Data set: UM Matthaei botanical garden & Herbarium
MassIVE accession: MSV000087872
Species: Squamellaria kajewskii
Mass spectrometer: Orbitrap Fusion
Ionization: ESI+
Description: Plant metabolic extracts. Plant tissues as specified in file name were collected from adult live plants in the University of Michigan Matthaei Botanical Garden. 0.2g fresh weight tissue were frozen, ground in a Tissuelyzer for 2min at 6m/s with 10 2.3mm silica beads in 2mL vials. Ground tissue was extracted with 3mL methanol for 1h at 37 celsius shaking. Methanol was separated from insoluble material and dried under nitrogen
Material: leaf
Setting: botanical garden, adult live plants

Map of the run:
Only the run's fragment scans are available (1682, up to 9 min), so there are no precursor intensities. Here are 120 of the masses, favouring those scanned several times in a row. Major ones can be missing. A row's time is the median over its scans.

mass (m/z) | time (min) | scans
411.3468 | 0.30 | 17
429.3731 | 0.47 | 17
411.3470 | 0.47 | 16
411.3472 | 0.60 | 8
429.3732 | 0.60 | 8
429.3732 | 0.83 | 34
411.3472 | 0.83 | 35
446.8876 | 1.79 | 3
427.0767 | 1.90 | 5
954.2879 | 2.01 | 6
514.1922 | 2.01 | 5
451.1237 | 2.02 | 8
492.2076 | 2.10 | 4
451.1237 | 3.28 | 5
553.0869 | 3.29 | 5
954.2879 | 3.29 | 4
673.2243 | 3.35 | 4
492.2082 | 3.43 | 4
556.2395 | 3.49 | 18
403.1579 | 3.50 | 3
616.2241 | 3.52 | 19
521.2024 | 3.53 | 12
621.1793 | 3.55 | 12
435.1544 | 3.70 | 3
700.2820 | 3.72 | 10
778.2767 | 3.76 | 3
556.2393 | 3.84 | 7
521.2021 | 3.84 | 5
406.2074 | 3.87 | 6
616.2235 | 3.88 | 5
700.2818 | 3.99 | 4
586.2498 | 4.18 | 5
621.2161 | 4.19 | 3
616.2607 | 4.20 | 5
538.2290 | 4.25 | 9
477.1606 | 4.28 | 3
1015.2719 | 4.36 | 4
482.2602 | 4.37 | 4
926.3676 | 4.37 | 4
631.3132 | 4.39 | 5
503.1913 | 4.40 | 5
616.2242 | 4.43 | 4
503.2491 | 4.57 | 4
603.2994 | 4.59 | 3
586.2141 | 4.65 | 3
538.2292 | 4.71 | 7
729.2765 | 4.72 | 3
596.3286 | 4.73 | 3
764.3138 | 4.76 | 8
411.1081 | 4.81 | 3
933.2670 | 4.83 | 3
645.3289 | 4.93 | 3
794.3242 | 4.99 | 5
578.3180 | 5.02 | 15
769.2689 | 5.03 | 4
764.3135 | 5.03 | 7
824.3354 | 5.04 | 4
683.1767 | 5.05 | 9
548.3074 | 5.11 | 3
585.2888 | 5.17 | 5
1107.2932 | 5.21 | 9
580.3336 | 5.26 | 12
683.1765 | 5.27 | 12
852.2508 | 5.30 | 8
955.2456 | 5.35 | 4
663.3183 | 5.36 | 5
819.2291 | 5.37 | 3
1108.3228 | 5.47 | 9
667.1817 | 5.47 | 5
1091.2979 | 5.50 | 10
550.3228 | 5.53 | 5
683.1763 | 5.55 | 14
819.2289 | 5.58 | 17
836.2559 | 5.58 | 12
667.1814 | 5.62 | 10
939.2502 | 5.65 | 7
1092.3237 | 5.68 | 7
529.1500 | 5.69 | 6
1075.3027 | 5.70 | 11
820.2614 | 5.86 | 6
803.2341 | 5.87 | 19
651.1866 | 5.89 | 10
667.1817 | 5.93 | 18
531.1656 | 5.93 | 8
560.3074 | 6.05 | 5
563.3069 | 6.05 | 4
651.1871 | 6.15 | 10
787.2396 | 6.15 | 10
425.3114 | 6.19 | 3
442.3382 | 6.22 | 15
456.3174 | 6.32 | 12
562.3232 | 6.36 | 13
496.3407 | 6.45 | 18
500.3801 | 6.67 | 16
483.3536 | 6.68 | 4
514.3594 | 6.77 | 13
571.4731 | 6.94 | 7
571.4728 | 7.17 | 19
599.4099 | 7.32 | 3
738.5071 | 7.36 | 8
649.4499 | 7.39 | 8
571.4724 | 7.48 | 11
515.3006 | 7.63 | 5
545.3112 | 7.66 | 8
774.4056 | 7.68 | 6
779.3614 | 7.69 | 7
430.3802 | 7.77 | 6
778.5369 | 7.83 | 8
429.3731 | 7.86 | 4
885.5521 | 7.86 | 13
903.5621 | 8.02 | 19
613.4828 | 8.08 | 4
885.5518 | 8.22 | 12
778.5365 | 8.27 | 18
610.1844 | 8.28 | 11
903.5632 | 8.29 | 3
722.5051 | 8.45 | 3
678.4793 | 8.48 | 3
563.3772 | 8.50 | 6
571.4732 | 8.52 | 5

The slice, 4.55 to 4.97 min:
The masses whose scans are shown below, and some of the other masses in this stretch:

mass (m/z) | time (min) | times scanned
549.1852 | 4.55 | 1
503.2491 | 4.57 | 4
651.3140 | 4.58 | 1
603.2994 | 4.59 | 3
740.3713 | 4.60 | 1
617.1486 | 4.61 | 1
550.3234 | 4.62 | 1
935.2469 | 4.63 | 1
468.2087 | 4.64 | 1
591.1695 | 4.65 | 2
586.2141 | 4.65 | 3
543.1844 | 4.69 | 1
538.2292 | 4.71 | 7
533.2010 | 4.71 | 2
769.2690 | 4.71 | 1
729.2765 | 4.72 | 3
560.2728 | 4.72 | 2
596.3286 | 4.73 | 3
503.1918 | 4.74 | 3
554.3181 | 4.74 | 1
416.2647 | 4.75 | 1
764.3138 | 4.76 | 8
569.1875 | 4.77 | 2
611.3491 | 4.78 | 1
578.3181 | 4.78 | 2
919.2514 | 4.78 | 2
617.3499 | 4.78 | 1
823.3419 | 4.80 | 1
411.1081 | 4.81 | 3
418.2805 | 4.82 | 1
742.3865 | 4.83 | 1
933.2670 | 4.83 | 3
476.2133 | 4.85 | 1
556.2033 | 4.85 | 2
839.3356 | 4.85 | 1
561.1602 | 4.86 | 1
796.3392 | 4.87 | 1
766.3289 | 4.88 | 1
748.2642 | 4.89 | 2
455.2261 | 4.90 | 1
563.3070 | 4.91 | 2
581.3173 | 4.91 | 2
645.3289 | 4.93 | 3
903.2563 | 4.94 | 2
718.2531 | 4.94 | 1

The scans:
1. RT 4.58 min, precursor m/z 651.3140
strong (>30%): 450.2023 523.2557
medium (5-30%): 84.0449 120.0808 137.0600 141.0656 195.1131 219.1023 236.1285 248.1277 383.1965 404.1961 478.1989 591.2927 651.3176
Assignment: Losses from the precursor: C2H4O2 to 591.2927. Fragments with one fitting formula: 141.0656 C6H9N2O2+, 137.0600 C8H9O2+, 120.0808 C8H10N+, 84.0449 C4H6NO+. Possible markers: 120.0808 (phenylalanine immonium).

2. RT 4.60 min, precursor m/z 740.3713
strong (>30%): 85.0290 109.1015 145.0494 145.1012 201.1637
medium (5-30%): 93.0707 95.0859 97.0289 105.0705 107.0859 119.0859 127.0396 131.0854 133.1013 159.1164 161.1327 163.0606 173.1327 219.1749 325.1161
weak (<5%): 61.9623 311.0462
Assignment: Ion C33H58NO17+, likely [M+NH4]+ of C33H54O17; structure open.
Peak formulas, by exact mass:
  219.1749 C15H23O+
  201.1637 C15H21+
  173.1327 C13H17+
  163.0606 C6H11O5+
  161.1327 C12H17+
  159.1164 C12H15+
  145.1012 C11H13+
  145.0494 C6H9O4+
  133.1013 C10H13+
  131.0854 C10H11+
  127.0396 C6H7O3+
  119.0859 C9H11+
  109.1015 C8H13+
  107.0859 C8H11+
  105.0705 C8H9+
  97.0289 C5H5O2+
  95.0859 C7H11+
  93.0707 C7H9+
  85.0290 C4H5O2+

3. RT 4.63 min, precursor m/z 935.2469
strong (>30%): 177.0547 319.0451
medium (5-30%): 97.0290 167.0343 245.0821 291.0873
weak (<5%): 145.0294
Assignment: Ion C42H47O24+, likely [M+H]+ of C42H46O24; structure open.
Peak formulas, by exact mass:
  319.0451 C15H11O8+
  291.0873 C15H15O6+
  177.0547 C10H9O3+
  167.0343 C8H7O4+
  145.0294 C9H5O2+
  97.0290 C5H5O2+

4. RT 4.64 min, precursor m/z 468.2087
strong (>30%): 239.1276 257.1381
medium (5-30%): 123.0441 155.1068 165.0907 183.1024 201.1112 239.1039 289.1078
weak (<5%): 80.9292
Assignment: Ion C19H34NO12+, likely [M+NH4]+ of C19H30O12; structure open.
Peak formulas, by exact mass:
  289.1078 C16H17O5+
  257.1381 C13H21O5+
  239.1276 C13H19O4+
  183.1024 C10H15O3+
  165.0907 C10H13O2+
  155.1068 C9H15O2+
  123.0441 C7H7O2+

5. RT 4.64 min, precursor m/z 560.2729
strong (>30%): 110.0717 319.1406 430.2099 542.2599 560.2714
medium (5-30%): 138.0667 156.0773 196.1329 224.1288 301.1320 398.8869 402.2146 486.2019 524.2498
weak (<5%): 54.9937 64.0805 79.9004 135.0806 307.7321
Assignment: Fragments with one fitting formula: 156.0773 C6H10N3O2+, 138.0667 C6H8N3O+, 135.0806 C9H11O+, 110.0717 C5H8N3+. Possible markers: 110.0717 (histidine immonium). Tentative formulas, best first: C27H38N5O8+, score 0.16.

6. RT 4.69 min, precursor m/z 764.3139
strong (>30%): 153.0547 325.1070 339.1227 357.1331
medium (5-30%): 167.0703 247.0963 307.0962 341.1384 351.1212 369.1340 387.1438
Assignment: [M+NH4]+ of C37H46O16; a weak lead is COc1cc(C(O)C(CO)Oc2c(OC)cc(C3Oc4c(OC)cc(C=CCO)cc4C3COC3OC(CO)C(O)C(O)C3O)cc2OC)ccc1O or something close to it.
Peak formulas, by exact mass:
  387.1438 C21H23O7+
  369.1340 C21H21O6+
  357.1331 C20H21O6+
  341.1384 C20H21O5+
  339.1227 C20H19O5+
  325.1070 C19H17O5+
  307.0962 C19H15O4+
  247.0963 C14H15O4+
  167.0703 C9H11O3+
  153.0547 C8H9O3+
Chance of each structure for C37H46O16 [M+NH4]+:
  COc1cc(C(O)C(CO)Oc2c(OC)cc(C3Oc4c(OC)cc(C=CCO)cc4C3COC3OC(CO)C(O)C(O)C3O)cc2OC)ccc1O, p=0.13
  COc1cc(C(O)C(CO)Oc2c(OC)cc(C3Oc4c(OC)cc(C=CCO)cc4C3CO)cc2OC)ccc1OC1OC(CO)C(O)C(O)C1O (in silico), p=0.03
  other, p=0.84

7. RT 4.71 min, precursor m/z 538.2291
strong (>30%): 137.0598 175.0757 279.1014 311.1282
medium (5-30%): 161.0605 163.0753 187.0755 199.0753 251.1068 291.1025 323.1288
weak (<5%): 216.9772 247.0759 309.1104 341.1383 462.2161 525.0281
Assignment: [M+NH4]+ of C26H32O11; a weak lead is COc1cc(C2Oc3c(OC)cc(C=CCO)cc3C2COC2OC(CO)C(O)C(O)C2O)ccc1O or something close to it. Likely class: 2-arylbenzofuran flavonoids.
Peak formulas, by exact mass:
  341.1383 C20H21O5+
  311.1282 C19H19O4+
  291.1025 C19H15O3+
  279.1014 C18H15O3+
  251.1068 C17H15O2+
  247.0759 C17H11O2+
  199.0753 C13H11O2+
  187.0755 C12H11O2+
  175.0757 C11H11O2+
  163.0753 C10H11O2+
  161.0605 C10H9O2+
  137.0598 C8H9O2+

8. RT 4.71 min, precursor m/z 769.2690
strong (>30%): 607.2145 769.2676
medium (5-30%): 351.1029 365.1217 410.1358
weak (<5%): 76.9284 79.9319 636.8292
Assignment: Elutes with scan 6, and together they fit one molecule, C37H46O16, as [M+NH4]+ there and [M+Na]+ here. Going by this scan only: [M+Na]+ of C37H46O16; a weak lead is COc1cc(C2OC(c3cc(OC)c(OC(CO)C(O)c4ccc(OC5OC(CO)C(O)C(O)C5O)c(OC)c4)c(OC)c3)C3COCC23)ccc1O or something close to it.
Peak formulas, by exact mass:
  769.2676 C37H46NaO16+ (precursor)
  607.2145 C31H36NaO11+
  410.1358 C23H22O7+•
  365.1217 C16H22NaO8+

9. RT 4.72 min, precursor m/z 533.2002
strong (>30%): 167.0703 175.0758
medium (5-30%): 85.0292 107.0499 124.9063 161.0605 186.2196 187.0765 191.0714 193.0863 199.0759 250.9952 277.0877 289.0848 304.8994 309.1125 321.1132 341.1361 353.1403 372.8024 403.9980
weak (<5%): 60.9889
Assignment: [M+H-H2O]+ of C27H34O12; a weak lead is COc1cc(C2Oc3c(OC)cc(C=CCO)cc3C2COC2OC(CO)C(O)C(O)C2O)cc(OC)c1O or something close to it.
Peak formulas, by exact mass:
  321.1132 C20H17O4+
  309.1125 C19H17O4+
  199.0759 C13H11O2+
  193.0863 C11H13O3+
  191.0714 C11H11O3+
  175.0758 C11H11O2+
  167.0703 C9H11O3+
  161.0605 C10H9O2+
  107.0499 C7H7O+
  85.0292 C4H5O2+

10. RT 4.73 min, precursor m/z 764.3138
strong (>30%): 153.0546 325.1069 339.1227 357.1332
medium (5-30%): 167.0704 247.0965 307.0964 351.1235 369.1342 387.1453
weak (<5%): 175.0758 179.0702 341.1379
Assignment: [M+NH4]+ of C37H46O16; a weak lead is COc1cc(C(O)C(CO)Oc2c(OC)cc(C3Oc4c(OC)cc(C=CCO)cc4C3COC3OC(CO)C(O)C(O)C3O)cc2OC)ccc1O or something close to it. Likely class: 2-arylbenzofuran flavonoids.
Peak formulas, by exact mass:
  369.1342 C21H21O6+
  357.1332 C20H21O6+
  351.1235 C21H19O5+
  341.1379 C20H21O5+
  339.1227 C20H19O5+
  325.1069 C19H17O5+
  307.0964 C19H15O4+
  247.0965 C14H15O4+
  179.0702 C10H11O3+
  175.0758 C11H11O2+
  167.0704 C9H11O3+
  153.0546 C8H9O3+
Chance of each structure for C37H46O16 [M+NH4]+:
  COc1cc(C(O)C(CO)Oc2c(OC)cc(C3Oc4c(OC)cc(C=CCO)cc4C3COC3OC(CO)C(O)C(O)C3O)cc2OC)ccc1O, p=0.13
  COc1cc(C(O)C(CO)Oc2c(OC)cc(C3Oc4c(OC)cc(C=CCO)cc4C3CO)cc2OC)ccc1OC1OC(CO)C(O)C(O)C1O (in silico), p=0.03
  other, p=0.84

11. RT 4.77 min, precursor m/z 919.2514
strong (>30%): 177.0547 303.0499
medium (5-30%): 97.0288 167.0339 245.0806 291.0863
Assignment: Ion formula C42H47O23+; adduct and structure open.
Peak formulas, by exact mass:
  303.0499 C15H11O7+
  291.0863 C15H15O6+
  245.0806 C14H13O4+
  177.0547 C10H9O3+
  167.0339 C8H7O4+
  97.0288 C5H5O2+

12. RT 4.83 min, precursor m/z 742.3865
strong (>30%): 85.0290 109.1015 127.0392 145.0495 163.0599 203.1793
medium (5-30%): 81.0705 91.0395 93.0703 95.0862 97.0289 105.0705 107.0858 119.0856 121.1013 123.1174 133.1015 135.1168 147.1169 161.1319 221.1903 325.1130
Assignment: Ion C33H60NO17+, likely [M+NH4]+ of C33H56O17; structure open.
Peak formulas, by exact mass:
  325.1130 C12H21O10+
  221.1903 C15H25O+
  203.1793 C15H23+
  163.0599 C6H11O5+
  161.1319 C12H17+
  147.1169 C11H15+
  145.0495 C6H9O4+
  135.1168 C10H15+
  133.1015 C10H13+
  127.0392 C6H7O3+
  123.1174 C9H15+
  121.1013 C9H13+
  119.0856 C9H11+
  109.1015 C8H13+
  107.0858 C8H11+
  105.0705 C8H9+
  97.0289 C5H5O2+
  95.0862 C7H11+
  93.0703 C7H9+
  91.0395 C3H7O3+
  85.0290 C4H5O2+
  81.0705 C6H9+

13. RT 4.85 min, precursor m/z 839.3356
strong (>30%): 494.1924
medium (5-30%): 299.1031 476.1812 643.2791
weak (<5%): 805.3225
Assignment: Ion C41H51N4O15+, likely [M+H]+ of C41H50N4O15; structure open. Likely class: Tetrapyrroles and derivatives. A better scan would help confirm this.
Peak formulas, by exact mass:
  643.2791 C40H39N2O6+
  494.1924 C26H28N3O7+
  476.1812 C26H26N3O6+
  299.1031 C16H15N2O4+

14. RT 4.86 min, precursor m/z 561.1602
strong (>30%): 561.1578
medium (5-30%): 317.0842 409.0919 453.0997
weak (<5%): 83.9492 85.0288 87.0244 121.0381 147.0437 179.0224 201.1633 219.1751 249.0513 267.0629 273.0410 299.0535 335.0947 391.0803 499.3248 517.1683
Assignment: Ion formula C27H29O13+; adduct and structure open. A better scan would help confirm this.

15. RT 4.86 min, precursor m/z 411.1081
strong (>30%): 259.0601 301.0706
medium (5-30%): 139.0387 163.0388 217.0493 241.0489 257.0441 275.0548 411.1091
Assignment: Ion C22H19O8+, likely [M+H]+ of C22H18O8; structure open.
Peak formulas, by exact mass:
  411.1091 C22H19O8+ (precursor)
  301.0706 C16H13O6+
  275.0548 C14H11O6+
  259.0601 C14H11O5+
  257.0441 C14H9O5+
  241.0489 C14H9O4+
  217.0493 C12H9O4+
  163.0388 C9H7O3+
  139.0387 C7H7O3+

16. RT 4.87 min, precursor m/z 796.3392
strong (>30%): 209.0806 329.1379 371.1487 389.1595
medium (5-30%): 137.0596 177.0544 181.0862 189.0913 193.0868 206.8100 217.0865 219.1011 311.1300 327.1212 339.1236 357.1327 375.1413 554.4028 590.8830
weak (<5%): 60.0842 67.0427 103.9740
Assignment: Ion C38H54NO17+, likely [M+NH4]+ of C38H50O17; structure open. A better scan would help confirm this.
Peak formulas, by exact mass:
  389.1595 C21H25O7+
  371.1487 C21H23O6+
  357.1327 C20H21O6+
  339.1236 C20H19O5+
  329.1379 C19H21O5+
  219.1011 C13H15O3+
  217.0865 C13H13O3+
  209.0806 C11H13O4+
  193.0868 C11H13O3+
  189.0913 C12H13O2+
  181.0862 C10H13O3+
  177.0544 C10H9O3+
  137.0596 C8H9O2+

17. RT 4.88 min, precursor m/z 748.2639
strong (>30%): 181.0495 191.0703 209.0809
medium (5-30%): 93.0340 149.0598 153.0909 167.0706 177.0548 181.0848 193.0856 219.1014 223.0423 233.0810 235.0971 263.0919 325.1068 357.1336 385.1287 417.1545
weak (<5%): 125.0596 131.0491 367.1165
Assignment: Tentative composition C30H47NNaO19+. This ion alone may not settle the call.
Peak formulas, by exact mass:
  385.1287 C21H21O7+
  357.1336 C20H21O6+
  325.1068 C19H17O5+
  263.0919 C14H15O5+
  235.0971 C13H15O4+
  233.0810 C13H13O4+
  223.0423 C5H12NaO8+
  219.1014 C13H15O3+
  209.0809 C11H13O4+
  193.0856 C11H13O3+
  191.0703 C11H11O3+
  181.0495 C9H9O4+
  177.0548 C10H9O3+
  167.0706 C9H11O3+
  153.0909 C9H13O2+
  149.0598 C9H9O2+
  131.0491 C9H7O+
  125.0596 C7H9O2+
  93.0340 C6H5O+

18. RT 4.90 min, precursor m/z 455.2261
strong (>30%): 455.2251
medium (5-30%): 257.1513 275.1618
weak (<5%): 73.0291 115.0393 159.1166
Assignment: Ion C21H36NaO9+, likely [M+Na]+ of C21H36O9; structure open.
Peak formulas, by exact mass:
  455.2251 C21H36NaO9+ (precursor)
  275.1618 C15H24NaO3+
  257.1513 C15H22NaO2+
  159.1166 C12H15+
  115.0393 C5H7O3+
  73.0291 C3H5O2+

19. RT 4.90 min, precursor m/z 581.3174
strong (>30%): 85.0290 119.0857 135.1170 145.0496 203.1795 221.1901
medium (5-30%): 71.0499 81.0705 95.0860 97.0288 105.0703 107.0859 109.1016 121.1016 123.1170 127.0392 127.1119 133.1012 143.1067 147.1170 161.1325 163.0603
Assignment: Ion C27H49O13+, likely [M+H]+ of C27H48O13; structure open.
Peak formulas, by exact mass:
  221.1901 C15H25O+
  203.1795 C15H23+
  163.0603 C6H11O5+
  161.1325 C12H17+
  147.1170 C11H15+
  145.0496 C6H9O4+
  143.1067 C8H15O2+
  135.1170 C10H15+
  133.1012 C10H13+
  127.1119 C8H15O+
  127.0392 C6H7O3+
  123.1170 C9H15+
  121.1016 C9H13+
  119.0857 C9H11+
  109.1016 C8H13+
  107.0859 C8H11+
  105.0703 C8H9+
  97.0288 C5H5O2+
  95.0860 C7H11+
  85.0290 C4H5O2+
  81.0705 C6H9+
  71.0499 C4H7O+

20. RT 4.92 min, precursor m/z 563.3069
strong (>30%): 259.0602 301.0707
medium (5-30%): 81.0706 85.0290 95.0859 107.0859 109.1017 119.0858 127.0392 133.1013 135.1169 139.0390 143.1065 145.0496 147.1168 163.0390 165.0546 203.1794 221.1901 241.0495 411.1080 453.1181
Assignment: Ion formula C27H47O12+; adduct and structure open.
Peak formulas, by exact mass:
  301.0707 C16H13O6+
  259.0602 C14H11O5+
  241.0495 C14H9O4+
  221.1901 C15H25O+
  203.1794 C15H23+
  165.0546 C9H9O3+
  163.0390 C9H7O3+
  147.1168 C11H15+
  145.0496 C6H9O4+
  143.1065 C8H15O2+
  139.0390 C7H7O3+
  135.1169 C10H15+
  133.1013 C10H13+
  127.0392 C6H7O3+
  119.0858 C9H11+
  109.1017 C8H13+
  107.0859 C8H11+
  95.0859 C7H11+
  85.0290 C4H5O2+
  81.0706 C6H9+

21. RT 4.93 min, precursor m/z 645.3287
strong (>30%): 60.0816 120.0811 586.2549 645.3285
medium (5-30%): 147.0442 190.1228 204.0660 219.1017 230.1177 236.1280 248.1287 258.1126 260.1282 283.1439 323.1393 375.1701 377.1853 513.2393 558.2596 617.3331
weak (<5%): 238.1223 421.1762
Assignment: Tentative composition C36H45N4O7+. A better scan would help confirm this.
Peak formulas, by exact mass:
  645.3285 C36H45N4O7+ (precursor)
  617.3331 C35H45N4O6+ loss of CO
  586.2549 C33H36N3O7+ loss of C3H9N
  558.2596 C32H36N3O6+ loss of C4H9NO
  513.2393 C31H33N2O5+
  421.1762 C24H25N2O5+
  377.1853 C23H25N2O3+
  375.1701 C23H23N2O3+
  323.1393 C19H19N2O3+
  283.1439 C17H19N2O2+
  260.1282 C15H18NO3+
  258.1126 C15H16NO3+
  248.1287 C14H18NO3+
  238.1223 C16H16NO+
  236.1280 C13H18NO3+
  230.1177 C14H16NO2+
  219.1017 C13H15O3+
  204.0660 C11H10NO3+
  190.1228 C12H16NO+
  147.0442 C9H7O2+
  120.0811 C8H10N+
  60.0816 C3H10N+

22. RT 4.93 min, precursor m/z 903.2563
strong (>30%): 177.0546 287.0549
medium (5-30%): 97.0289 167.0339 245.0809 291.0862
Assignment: Ion formula C42H47O22+; adduct and structure open.
Peak formulas, by exact mass:
  291.0862 C15H15O6+
  287.0549 C15H11O6+
  245.0809 C14H13O4+
  177.0546 C10H9O3+
  167.0339 C8H7O4+
  97.0289 C5H5O2+

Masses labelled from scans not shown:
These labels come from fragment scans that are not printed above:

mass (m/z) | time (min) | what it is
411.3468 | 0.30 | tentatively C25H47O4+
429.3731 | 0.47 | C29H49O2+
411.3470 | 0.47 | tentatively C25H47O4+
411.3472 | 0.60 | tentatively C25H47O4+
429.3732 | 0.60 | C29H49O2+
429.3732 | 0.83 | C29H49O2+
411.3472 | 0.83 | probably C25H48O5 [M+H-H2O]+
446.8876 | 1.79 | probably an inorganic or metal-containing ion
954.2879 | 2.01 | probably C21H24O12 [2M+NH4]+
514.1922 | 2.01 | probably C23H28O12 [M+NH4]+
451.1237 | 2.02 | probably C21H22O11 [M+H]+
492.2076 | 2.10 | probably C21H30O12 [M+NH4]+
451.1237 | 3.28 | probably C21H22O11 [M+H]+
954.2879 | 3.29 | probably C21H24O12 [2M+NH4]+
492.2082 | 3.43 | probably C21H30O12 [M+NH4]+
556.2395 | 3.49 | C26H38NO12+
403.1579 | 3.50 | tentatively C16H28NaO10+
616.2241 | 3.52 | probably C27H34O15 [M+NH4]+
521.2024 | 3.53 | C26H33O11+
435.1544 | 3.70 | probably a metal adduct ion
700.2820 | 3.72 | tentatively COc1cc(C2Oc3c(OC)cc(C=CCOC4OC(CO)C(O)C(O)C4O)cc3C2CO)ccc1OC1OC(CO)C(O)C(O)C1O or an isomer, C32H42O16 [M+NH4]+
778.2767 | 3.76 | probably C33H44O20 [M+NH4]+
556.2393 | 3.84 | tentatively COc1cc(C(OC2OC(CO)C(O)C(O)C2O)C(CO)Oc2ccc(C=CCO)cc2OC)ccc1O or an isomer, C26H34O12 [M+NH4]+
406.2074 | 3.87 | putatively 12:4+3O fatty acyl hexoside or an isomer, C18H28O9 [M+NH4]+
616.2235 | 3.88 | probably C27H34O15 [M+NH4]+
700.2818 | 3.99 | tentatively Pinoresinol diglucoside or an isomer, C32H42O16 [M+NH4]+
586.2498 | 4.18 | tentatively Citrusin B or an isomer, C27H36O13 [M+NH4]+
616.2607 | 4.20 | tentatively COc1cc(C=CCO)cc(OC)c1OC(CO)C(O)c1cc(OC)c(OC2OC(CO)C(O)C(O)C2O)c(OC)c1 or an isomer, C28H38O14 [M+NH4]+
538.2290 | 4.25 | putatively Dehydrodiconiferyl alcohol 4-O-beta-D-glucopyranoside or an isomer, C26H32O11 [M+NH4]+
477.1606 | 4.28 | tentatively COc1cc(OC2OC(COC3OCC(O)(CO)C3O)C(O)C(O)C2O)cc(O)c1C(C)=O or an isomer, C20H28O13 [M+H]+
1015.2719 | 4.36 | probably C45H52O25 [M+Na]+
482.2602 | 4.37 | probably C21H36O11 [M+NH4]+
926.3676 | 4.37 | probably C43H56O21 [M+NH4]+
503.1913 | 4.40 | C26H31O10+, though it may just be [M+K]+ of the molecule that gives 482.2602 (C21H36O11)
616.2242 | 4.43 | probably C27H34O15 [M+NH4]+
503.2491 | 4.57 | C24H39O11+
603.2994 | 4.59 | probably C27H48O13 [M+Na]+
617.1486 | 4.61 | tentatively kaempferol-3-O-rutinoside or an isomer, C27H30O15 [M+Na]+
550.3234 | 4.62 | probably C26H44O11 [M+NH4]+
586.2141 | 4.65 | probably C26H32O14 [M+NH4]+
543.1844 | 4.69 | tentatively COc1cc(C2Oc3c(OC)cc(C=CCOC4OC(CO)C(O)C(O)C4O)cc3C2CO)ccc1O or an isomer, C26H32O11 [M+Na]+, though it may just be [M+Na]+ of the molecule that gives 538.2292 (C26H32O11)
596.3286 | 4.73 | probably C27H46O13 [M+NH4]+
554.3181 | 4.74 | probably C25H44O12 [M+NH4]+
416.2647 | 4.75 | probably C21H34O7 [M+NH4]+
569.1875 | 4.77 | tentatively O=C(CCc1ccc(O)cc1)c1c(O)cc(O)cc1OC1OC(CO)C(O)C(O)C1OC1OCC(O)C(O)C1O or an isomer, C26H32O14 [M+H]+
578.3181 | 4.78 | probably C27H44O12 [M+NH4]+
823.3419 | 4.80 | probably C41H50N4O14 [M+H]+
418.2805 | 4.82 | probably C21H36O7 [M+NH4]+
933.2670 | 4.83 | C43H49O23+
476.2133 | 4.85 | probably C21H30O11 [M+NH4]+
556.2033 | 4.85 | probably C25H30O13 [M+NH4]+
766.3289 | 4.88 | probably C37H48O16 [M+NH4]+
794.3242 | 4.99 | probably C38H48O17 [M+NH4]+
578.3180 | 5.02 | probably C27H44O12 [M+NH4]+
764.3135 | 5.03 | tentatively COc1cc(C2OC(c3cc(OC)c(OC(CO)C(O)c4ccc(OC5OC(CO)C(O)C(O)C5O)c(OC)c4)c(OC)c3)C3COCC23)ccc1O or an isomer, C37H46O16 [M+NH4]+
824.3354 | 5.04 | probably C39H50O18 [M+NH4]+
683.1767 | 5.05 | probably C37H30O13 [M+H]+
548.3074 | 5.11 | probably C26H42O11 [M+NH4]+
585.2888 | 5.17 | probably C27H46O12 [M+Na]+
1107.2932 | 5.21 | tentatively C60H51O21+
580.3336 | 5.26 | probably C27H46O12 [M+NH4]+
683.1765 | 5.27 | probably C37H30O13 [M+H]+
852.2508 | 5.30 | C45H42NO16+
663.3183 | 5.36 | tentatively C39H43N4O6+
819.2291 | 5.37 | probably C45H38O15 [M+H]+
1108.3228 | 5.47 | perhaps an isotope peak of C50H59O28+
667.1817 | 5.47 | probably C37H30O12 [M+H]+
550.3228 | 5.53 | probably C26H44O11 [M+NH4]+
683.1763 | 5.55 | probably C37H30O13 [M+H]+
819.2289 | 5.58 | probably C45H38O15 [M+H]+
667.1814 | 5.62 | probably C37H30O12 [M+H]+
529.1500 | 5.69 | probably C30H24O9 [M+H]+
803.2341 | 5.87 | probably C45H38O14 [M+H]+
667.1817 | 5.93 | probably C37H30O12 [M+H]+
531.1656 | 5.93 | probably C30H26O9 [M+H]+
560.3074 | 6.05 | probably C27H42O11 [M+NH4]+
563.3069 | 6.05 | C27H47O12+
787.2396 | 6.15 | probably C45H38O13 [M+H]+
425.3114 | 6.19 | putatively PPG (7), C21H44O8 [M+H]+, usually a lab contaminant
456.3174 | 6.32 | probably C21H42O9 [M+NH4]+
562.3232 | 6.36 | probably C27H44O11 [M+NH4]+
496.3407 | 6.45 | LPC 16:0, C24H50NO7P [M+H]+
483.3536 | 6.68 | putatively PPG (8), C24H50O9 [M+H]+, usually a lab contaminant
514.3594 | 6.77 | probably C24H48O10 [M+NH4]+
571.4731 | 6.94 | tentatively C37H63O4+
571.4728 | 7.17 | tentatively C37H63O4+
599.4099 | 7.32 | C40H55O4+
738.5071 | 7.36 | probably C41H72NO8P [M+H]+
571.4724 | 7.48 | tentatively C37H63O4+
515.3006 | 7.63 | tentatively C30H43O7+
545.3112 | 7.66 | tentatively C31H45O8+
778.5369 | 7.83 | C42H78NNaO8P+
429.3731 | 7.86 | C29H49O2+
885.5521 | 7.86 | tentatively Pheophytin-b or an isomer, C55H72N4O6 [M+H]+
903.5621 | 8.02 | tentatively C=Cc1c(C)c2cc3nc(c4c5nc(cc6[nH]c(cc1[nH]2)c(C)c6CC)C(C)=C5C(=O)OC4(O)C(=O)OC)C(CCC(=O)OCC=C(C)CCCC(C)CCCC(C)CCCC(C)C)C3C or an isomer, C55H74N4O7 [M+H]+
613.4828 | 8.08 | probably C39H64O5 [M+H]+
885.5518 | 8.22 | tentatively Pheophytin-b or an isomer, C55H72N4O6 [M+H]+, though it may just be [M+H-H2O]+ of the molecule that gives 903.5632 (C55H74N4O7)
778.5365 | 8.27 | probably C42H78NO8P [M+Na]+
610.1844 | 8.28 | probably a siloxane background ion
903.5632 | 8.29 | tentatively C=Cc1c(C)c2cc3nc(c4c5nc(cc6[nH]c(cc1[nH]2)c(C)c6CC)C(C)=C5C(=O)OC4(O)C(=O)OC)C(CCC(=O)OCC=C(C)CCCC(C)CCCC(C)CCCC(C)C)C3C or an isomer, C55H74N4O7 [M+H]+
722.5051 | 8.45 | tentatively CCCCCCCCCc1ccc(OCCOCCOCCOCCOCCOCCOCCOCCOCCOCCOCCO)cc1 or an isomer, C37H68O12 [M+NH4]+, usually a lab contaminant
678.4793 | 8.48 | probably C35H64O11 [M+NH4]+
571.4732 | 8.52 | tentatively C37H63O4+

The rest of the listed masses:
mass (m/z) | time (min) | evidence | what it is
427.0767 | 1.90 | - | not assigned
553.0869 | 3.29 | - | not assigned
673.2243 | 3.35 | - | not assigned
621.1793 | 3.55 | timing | probably [M+Na]+ of the molecule that gives 616.2241 (C27H34O15)
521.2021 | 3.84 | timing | probably [M+H-H2O]+ of the molecule that gives 556.2393 (C26H34O12)
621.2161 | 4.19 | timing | probably [M+Na]+ of the molecule that gives 616.2607 (C28H38O14)
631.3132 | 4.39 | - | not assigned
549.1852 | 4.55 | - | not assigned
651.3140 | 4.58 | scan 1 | not assigned
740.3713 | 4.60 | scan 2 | probably C33H54O17 [M+NH4]+
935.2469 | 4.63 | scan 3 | probably C42H46O24 [M+H]+
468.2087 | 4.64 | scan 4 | probably C19H30O12 [M+NH4]+
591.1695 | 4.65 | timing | probably [M+Na]+ of the molecule that gives 586.2141 (C26H32O14)
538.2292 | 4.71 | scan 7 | tentatively COc1cc(C2Oc3c(OC)cc(C=CCO)cc3C2COC2OC(CO)C(O)C(O)C2O)ccc1O or an isomer, C26H32O11 [M+NH4]+
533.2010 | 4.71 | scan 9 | tentatively COc1cc(C2Oc3c(OC)cc(C=CCO)cc3C2COC2OC(CO)C(O)C(O)C2O)cc(OC)c1O or an isomer, C27H34O12 [M+H-H2O]+
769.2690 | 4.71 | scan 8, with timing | tentatively COc1cc(C2OC(c3cc(OC)c(OC(CO)C(O)c4ccc(OC5OC(CO)C(O)C(O)C5O)c(OC)c4)c(OC)c3)C3COCC23)ccc1O or an isomer, C37H46O16 [M+Na]+, though it may just be [M+Na]+ of the molecule that gives 764.3138 (C37H46O16)
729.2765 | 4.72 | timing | probably [M+H-H2O]+ of the molecule that gives 764.3138 (C37H46O16)
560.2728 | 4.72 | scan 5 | not assigned
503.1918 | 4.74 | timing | probably [M+H-H2O]+ of the molecule that gives 538.2292 (C26H32O11)
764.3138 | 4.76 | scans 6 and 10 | tentatively COc1cc(C(O)C(CO)Oc2c(OC)cc(C3Oc4c(OC)cc(C=CCO)cc4C3COC3OC(CO)C(O)C(O)C3O)cc2OC)ccc1O or an isomer, C37H46O16 [M+NH4]+
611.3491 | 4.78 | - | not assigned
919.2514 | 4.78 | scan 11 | C42H47O23+
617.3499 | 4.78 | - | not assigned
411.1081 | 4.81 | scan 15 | probably C22H18O8 [M+H]+
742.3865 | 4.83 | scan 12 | probably C33H56O17 [M+NH4]+
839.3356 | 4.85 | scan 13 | probably C41H50N4O15 [M+H]+
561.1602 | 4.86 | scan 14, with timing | probably C27H29O13+, though it may just be [M+Na]+ of the molecule that gives 556.2033 (C25H30O13)
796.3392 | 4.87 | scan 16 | probably C38H50O17 [M+NH4]+
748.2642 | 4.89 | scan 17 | tentatively C30H47NNaO19+
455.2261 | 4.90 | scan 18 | probably C21H36O9 [M+Na]+
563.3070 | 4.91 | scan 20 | C27H47O12+
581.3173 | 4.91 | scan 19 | probably C27H48O13 [M+H]+
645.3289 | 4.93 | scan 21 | tentatively C36H45N4O7+
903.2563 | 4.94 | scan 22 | C42H47O22+
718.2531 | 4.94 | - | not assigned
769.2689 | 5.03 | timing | probably [M+Na]+ of the molecule that gives 764.3135 (C37H46O16)
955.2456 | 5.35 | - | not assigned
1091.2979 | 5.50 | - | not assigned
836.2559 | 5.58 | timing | probably [M+NH4]+ of the molecule that gives 819.2289 (C45H38O15)
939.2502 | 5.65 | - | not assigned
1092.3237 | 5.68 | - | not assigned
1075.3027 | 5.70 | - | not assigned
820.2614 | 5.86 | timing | probably [M+NH4]+ of the molecule that gives 803.2341 (C45H38O14)
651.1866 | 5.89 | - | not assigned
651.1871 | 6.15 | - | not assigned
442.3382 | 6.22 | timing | probably [M+NH4]+ of the molecule that gives 425.3114 (putatively PPG (7)), usually a lab contaminant
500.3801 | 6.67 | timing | probably [M+NH4]+ of the molecule that gives 483.3536 (putatively PPG (8)), usually a lab contaminant
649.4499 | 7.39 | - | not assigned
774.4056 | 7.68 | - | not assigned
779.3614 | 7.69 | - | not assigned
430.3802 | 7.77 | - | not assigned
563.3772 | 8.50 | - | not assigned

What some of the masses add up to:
- At 3.52 min, 2 masses probably come from one molecule, C27H34O15: 616.2241 [M+NH4]+ and 621.1793 [M+Na]+.
- At 3.84 min, 2 masses probably come from one molecule, tentatively COc1cc(C(OC2OC(CO)C(O)C(O)C2O)C(CO)Oc2ccc(C=CCO)cc2OC)ccc1O or an isomer (C26H34O12): 556.2393 [M+NH4]+ and 521.2021 [M+H-H2O]+.
- At 4.20 min, 2 masses probably come from one molecule, tentatively COc1cc(C=CCO)cc(OC)c1OC(CO)C(O)c1cc(OC)c(OC2OC(CO)C(O)C(O)C2O)c(OC)c1 or an isomer (C28H38O14): 616.2607 [M+NH4]+ and 621.2161 [M+Na]+.
- At 4.65 min, 2 masses probably come from one molecule, C26H32O14: 586.2141 [M+NH4]+ and 591.1695 [M+Na]+.
- At 4.71 min, 2 masses probably come from one molecule, tentatively COc1cc(C2Oc3c(OC)cc(C=CCO)cc3C2COC2OC(CO)C(O)C(O)C2O)ccc1O or an isomer (C26H32O11): 538.2292 [M+NH4]+ and 503.1918 [M+H-H2O]+.
- At 4.76 min, 2 masses probably come from one molecule, tentatively COc1cc(C(O)C(CO)Oc2c(OC)cc(C3Oc4c(OC)cc(C=CCO)cc4C3COC3OC(CO)C(O)C(O)C3O)cc2OC)ccc1O or an isomer (C37H46O16): 764.3138 [M+NH4]+ and 729.2765 [M+H-H2O]+.
- At 5.03 min, 2 masses probably come from one molecule, tentatively COc1cc(C2OC(c3cc(OC)c(OC(CO)C(O)c4ccc(OC5OC(CO)C(O)C(O)C5O)c(OC)c4)c(OC)c3)C3COCC23)ccc1O or an isomer (C37H46O16): 764.3135 [M+NH4]+ and 769.2689 [M+Na]+.
- At 5.58 min, 2 masses probably come from one molecule, C45H38O15: 819.2289 [M+H]+ and 836.2559 [M+NH4]+.
- At 5.87 min, 2 masses probably come from one molecule, C45H38O14: 803.2341 [M+H]+ and 820.2614 [M+NH4]+.
- At 6.19 min, 2 masses probably come from one molecule, putatively PPG (7) (C21H44O8), usually a lab contaminant: 425.3114 [M+H]+ and 442.3382 [M+NH4]+.
- At 6.68 min, 2 masses probably come from one molecule, putatively PPG (8) (C24H50O9), usually a lab contaminant: 483.3536 [M+H]+ and 500.3801 [M+NH4]+.